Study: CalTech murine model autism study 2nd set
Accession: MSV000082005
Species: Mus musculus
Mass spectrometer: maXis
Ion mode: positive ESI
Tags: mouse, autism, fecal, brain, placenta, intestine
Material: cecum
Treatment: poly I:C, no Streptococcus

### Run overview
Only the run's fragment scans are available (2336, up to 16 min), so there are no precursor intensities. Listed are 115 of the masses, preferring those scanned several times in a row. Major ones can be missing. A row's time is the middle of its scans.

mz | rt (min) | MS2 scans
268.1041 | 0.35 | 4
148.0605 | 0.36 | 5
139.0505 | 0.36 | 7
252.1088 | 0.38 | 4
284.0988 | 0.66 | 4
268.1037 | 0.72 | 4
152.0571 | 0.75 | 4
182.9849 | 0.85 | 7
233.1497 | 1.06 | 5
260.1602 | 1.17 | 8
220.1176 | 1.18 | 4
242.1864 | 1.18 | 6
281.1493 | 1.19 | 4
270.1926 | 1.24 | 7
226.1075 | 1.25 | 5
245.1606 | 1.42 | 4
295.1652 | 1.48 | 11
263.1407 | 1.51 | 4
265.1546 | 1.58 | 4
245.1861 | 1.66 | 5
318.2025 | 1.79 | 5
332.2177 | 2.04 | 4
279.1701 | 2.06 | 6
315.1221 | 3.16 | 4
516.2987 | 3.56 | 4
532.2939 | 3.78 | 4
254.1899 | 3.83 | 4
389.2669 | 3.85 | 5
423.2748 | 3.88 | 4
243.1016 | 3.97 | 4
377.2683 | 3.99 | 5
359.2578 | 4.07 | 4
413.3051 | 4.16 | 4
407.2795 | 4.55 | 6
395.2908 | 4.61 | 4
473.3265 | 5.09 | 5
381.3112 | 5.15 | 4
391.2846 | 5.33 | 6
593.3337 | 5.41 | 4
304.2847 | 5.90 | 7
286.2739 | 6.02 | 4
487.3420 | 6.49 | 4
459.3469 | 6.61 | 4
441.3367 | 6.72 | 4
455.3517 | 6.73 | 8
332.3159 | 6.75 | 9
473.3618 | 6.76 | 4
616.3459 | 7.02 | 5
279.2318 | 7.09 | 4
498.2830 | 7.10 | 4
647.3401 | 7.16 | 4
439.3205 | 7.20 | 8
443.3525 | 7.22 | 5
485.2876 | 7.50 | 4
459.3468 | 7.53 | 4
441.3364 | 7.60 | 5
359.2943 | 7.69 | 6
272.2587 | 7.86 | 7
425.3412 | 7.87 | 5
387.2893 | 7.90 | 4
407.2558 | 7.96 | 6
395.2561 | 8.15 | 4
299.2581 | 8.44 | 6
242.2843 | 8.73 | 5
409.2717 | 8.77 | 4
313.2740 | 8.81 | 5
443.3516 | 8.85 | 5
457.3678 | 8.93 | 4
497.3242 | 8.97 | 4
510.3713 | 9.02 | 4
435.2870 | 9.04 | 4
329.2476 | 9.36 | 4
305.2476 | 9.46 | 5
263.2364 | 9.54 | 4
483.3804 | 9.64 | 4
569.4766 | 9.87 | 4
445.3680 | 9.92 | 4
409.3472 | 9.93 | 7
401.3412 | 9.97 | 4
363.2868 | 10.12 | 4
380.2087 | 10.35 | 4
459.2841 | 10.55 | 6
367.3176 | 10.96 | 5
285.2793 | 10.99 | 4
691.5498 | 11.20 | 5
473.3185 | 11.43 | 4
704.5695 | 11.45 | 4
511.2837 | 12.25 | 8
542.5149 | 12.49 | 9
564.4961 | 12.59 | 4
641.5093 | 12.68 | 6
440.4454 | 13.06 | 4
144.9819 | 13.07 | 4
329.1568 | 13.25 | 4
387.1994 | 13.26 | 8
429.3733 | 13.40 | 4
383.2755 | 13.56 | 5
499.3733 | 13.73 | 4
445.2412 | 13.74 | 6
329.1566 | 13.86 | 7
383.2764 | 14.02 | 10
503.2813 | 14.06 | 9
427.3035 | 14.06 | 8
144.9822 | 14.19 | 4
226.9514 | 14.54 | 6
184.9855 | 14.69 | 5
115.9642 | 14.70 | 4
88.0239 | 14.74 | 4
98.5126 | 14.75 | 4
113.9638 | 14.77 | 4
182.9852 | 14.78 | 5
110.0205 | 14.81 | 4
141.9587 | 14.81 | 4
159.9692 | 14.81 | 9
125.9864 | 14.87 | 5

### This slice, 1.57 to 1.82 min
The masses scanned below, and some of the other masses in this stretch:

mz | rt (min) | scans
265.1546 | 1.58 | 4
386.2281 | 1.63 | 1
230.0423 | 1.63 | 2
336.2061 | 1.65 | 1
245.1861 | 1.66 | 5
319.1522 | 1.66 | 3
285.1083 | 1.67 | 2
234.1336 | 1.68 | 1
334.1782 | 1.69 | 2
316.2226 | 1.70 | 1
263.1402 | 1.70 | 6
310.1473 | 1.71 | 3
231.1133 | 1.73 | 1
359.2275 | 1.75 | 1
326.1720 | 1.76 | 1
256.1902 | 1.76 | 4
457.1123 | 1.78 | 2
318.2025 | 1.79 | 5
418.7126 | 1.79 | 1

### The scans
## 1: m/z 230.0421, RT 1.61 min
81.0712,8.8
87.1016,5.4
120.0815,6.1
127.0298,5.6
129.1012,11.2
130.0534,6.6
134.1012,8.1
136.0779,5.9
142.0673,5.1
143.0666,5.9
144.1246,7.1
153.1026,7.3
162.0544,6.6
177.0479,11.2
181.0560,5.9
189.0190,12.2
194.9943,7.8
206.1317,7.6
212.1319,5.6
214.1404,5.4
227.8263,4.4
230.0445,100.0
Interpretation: Formula: undetermined. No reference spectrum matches.

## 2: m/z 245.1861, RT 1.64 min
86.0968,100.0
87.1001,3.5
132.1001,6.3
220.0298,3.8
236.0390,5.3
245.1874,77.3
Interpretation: Likely formula C12H24N2O3 ([M+H]+, ion C12H25N2O3+). Class: Carboxylic acids and derivatives. This scan alone may not settle the call.
Possible structures for C12H24N2O3 [M+H]+ (probability): Leucylleucine, CC(C)CC(N)C(=O)NC(CC(C)C)C(=O)O 0.20; H-Leu-Ile-OH, CCC(C)C(NC(=O)C(N)CC(C)C)C(=O)O 0.09; something else 0.71
Peak formulas, by exact mass: 245.1874: C12H25N2O3+ (precursor); 86.0968: C5H12N+ (C7H13NO3 lost)

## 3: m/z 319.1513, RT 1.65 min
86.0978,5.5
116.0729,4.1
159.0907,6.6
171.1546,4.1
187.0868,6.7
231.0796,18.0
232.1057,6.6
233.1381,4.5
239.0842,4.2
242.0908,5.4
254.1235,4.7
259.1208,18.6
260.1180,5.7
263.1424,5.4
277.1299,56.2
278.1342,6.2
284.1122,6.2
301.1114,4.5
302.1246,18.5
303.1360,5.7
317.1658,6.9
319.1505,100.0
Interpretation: Tentative composition C14H19N6O3+. This scan alone may not settle the call.
Peak formulas, by exact mass: 319.1505: C14H19N6O3+ (precursor); 302.1246: C14H16N5O3+ (NH3 lost); 277.1299: C13H17N4O3+ (CH2N2 lost); 187.0868: C11H11N2O+ (C3H8N4O2 lost); 159.0907: C10H11N2+ (C4H8N4O3 lost)

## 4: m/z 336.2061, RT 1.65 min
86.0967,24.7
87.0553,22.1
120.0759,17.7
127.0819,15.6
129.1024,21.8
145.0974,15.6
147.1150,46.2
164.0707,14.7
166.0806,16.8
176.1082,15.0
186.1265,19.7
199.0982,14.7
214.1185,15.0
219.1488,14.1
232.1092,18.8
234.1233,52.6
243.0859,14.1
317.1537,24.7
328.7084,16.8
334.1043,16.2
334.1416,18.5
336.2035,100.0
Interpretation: Low-mass fragments fit 145.0974 C6H13N2O2+, 129.1024 C6H13N2O+, 87.0553 C3H7N2O+, 86.0967 C5H12N+. Formula: undetermined. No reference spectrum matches.

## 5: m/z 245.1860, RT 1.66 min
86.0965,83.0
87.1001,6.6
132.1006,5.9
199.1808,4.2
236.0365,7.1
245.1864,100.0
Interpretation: Likely formula C12H24N2O3 ([M+H]+, ion C12H25N2O3+). Class: Carboxylic acids and derivatives. This scan alone may not settle the call.
Possible structures for C12H24N2O3 [M+H]+ (probability): Leucylleucine, CC(C)CC(N)C(=O)NC(CC(C)C)C(=O)O 0.20; H-Leu-Ile-OH, CCC(C)C(NC(=O)C(N)CC(C)C)C(=O)O 0.09; something else 0.71
Peak formulas, by exact mass: 245.1864: C12H25N2O3+ (precursor); 199.1808: C11H23N2O+ (CH2O2 lost); 86.0965: C5H12N+ (C7H13NO3 lost)

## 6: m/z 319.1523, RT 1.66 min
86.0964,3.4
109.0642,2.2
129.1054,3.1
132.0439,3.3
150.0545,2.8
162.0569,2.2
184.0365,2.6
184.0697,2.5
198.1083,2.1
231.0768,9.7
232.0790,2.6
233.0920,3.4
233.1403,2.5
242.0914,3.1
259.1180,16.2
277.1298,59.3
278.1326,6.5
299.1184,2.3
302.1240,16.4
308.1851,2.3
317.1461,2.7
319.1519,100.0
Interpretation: Tentative composition C14H19N6O3+.
Peak formulas, by exact mass: 319.1519: C14H19N6O3+ (precursor); 302.1240: C14H16N5O3+ (NH3 lost); 277.1298: C13H17N4O3+ (CH2N2 lost); 259.1180: C13H15N4O2+ (CH4N2O lost); 233.1403: C12H17N4O+ (C2H2N2O2 lost); 233.0920: C12H13N2O3+ (C2H6N4 lost); 231.0768: C12H11N2O3+ (C2H8N4 lost); 150.0545: C8H8NO2+ (C6H11N5O lost); 132.0439: C8H6NO+ (C6H13N5O2 lost); 86.0964: C5H12N+

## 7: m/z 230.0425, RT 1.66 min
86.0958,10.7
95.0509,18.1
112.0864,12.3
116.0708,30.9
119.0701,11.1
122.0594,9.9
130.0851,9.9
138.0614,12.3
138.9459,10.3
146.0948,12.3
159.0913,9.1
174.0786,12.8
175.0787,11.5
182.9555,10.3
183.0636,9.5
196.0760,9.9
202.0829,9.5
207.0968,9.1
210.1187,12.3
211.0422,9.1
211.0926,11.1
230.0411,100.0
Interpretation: Composition C10H9NNaO4+; not identified further. This ion alone may not settle the call. Much of the strong signal is not assigned to this ion.

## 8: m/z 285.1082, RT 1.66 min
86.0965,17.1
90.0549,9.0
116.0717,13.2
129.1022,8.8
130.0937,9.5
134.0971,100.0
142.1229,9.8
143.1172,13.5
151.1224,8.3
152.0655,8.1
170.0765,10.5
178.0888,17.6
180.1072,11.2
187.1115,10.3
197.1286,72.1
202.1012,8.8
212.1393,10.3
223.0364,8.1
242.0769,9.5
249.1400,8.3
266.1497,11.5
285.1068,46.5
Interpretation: Low-mass fragments fit 151.1224 C9H15N2+, 142.1229 C8H16NO+, 134.0971 C9H12N+, 129.1022 C6H13N2O+, 90.0549 C3H8NO2+, 86.0965 C5H12N+. Candidate ion formulas, none certain: C12H17N2O6+ 0.48. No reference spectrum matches.

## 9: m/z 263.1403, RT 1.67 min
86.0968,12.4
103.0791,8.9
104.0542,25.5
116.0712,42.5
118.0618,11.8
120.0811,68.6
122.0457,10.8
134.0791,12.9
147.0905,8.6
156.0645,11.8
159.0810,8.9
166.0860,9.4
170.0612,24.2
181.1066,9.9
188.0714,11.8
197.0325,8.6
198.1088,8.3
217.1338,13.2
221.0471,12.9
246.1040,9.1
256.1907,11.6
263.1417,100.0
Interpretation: Low-mass fragments fit 120.0811 C8H10N+, 116.0712 C5H10NO2+, 86.0968 C5H12N+. Formula: undetermined. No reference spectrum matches.

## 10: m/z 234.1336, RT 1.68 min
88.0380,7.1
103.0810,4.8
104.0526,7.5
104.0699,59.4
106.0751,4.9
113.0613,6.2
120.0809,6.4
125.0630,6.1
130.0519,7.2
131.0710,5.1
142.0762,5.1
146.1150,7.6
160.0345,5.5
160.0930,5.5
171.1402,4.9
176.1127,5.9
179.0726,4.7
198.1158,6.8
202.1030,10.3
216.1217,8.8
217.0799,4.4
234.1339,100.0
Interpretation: Likely formula C10H19NO5 ([M+H]+, ion C10H20NO5+).

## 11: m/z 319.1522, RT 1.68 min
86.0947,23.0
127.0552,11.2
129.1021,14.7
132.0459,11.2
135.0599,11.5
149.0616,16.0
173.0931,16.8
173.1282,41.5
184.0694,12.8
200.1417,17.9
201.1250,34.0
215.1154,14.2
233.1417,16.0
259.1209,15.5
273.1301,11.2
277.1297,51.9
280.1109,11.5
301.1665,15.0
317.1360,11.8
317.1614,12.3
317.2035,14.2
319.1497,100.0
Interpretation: Tentative composition C14H19N6O3+. This scan alone may not settle the call.

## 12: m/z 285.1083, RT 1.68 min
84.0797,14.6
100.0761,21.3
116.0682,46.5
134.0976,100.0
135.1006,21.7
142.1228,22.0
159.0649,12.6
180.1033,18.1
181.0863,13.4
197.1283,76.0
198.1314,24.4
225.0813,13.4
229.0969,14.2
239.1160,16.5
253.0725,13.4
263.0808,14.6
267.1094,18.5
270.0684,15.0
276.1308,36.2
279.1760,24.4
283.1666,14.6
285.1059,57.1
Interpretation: Low-mass fragments fit 142.1228 C8H16NO+, 100.0761 C5H10NO+. Formula: undetermined. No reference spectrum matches.

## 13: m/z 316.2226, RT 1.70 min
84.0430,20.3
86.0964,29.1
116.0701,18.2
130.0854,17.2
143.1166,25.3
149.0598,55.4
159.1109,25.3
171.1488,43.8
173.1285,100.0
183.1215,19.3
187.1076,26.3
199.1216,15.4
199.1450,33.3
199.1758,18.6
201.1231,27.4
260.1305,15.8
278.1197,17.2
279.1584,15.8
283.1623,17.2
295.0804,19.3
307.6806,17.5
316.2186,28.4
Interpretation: Composition C15H30N3O4+; not identified further. This scan alone may not settle the call.

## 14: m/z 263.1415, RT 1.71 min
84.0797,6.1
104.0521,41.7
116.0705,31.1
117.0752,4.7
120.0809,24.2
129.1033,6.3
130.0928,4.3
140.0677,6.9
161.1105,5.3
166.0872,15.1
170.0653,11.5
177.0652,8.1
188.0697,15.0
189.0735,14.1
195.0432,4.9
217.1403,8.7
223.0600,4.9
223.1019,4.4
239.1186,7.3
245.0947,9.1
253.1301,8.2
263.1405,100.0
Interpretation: Low-mass fragments fit 116.0705 C5H10NO2+. Formula: undetermined. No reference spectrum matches.

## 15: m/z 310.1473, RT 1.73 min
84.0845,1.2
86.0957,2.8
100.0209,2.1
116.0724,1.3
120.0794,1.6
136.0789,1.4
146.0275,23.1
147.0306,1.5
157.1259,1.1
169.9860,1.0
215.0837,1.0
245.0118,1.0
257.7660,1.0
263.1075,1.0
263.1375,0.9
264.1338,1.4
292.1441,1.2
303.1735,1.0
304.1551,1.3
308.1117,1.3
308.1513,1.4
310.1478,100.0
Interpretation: Tentative composition C16H24NO3S+.
Possible structures for C16H23NO3S [M+H]+ (probability): CCC(C)(C)c1ccc(OCC2NC(C(=O)O)CS2)cc1 0.21; Cc1ccc(C(C)(C)C)c(OCC2NC(C(=O)O)CS2)c1 0.04; something else 0.75
Peak formulas, by exact mass: 310.1478: C16H24NO3S+ (precursor); 146.0275: C5H8NO2S+ (C11H16O lost); 136.0789: C5H14NOS+ (C11H10O2 lost); 100.0209: C4H6NS+; 86.0957: C5H12N+

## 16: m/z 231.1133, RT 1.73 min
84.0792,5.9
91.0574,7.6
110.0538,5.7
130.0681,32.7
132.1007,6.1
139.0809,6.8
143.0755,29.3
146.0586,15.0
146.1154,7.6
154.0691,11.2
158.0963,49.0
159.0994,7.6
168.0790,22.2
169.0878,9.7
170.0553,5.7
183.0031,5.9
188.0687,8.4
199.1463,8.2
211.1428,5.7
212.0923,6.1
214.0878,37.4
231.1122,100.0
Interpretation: Composition C13H15N2O2+; not identified further.

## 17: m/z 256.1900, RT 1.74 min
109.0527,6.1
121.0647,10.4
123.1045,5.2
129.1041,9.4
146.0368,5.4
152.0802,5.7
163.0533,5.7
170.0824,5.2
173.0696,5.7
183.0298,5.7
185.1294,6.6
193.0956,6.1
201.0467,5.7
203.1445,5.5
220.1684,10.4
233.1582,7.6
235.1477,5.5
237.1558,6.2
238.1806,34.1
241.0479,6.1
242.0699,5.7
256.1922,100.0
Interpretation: Tentative composition C14H26NO3+.

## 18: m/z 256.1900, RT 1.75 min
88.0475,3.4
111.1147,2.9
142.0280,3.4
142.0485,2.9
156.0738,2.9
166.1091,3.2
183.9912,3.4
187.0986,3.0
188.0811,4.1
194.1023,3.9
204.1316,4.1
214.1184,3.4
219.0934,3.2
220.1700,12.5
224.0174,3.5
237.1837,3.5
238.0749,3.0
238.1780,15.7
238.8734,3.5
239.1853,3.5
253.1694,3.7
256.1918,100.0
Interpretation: Composition C14H26NO3+; not identified further. This scan alone may not settle the call.

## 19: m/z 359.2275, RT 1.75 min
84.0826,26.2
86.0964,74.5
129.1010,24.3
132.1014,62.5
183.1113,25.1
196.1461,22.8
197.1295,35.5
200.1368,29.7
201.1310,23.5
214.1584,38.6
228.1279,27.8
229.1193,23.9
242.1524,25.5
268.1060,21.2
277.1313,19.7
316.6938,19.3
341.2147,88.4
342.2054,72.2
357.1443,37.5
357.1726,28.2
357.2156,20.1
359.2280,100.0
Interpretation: Tentative composition C16H31N4O5+. This scan alone may not settle the call.

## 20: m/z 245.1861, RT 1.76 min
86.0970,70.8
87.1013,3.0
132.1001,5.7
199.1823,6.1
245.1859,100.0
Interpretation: Likely formula C12H24N2O3 ([M+H]+, ion C12H25N2O3+). Class: Carboxylic acids and derivatives. This scan alone may not settle the call.
Possible structures for C12H24N2O3 [M+H]+ (probability): Leucylleucine, CC(C)CC(N)C(=O)NC(CC(C)C)C(=O)O 0.09; H-Leu-Ile-OH, CCC(C)C(NC(=O)C(N)CC(C)C)C(=O)O 0.07; something else 0.84
Peak formulas, by exact mass: 245.1859: C12H25N2O3+ (precursor); 86.0970: C5H12N+ (C7H13NO3 lost)

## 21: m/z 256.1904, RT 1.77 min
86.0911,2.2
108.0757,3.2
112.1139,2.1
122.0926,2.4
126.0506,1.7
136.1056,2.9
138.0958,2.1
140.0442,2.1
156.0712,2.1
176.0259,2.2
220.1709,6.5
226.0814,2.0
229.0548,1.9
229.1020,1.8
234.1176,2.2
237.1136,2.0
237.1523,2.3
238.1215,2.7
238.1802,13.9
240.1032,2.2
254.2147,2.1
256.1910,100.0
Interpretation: Tentative composition C14H26NO3+.

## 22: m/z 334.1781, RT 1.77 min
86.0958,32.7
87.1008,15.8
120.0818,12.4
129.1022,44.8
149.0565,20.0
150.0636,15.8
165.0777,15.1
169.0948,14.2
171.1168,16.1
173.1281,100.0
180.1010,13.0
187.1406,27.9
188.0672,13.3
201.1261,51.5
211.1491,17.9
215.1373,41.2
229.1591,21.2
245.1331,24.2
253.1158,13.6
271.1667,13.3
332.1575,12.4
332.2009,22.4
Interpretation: Low-mass fragments fit 171.1168 C13H15+, 129.1022 C6H13N2O+, 86.0958 C5H12N+. Formula: undetermined. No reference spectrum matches.

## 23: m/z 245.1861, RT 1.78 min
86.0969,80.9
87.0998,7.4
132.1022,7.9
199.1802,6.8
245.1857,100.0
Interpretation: [M+H]+ of C12H24N2O3; probably H-Ile-Leu-OH, CCC(C)C(N)C(=O)NC(CC(C)C)C(=O)O or a near isomer. Class: Carboxylic acids and derivatives.
Peak formulas, by exact mass: 245.1857: C12H25N2O3+ (precursor); 199.1802: C11H23N2O+ (CH2O2 lost); 132.1022: C6H14NO2+ (C6H11NO lost); 86.0969: C5H12N+ (C7H13NO3 lost)

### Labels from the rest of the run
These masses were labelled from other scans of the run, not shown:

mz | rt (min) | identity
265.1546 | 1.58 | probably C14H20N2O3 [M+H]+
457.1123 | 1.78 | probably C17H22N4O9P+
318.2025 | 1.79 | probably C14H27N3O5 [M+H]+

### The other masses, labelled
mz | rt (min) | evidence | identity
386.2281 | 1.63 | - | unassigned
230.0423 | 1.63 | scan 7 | probably C10H9NNaO4+ (the spectrum may be mixed)
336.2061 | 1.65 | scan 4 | unassigned
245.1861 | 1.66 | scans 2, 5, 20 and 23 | likely H-Ile-Leu-OH or an isomer, C12H24N2O3 [M+H]+
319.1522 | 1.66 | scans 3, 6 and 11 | tentatively C14H19N6O3+
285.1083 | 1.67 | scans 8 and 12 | unassigned
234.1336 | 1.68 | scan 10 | probably C10H19NO5 [M+H]+
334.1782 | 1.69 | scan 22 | unassigned
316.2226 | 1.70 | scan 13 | probably C15H30N3O4+
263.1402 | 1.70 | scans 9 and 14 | unassigned
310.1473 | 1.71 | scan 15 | tentatively C16H24NO3S+
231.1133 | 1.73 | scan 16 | probably C13H15N2O2+
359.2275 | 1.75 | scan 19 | tentatively C16H31N4O5+
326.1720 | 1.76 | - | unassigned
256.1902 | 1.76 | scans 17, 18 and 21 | tentatively C14H26NO3+
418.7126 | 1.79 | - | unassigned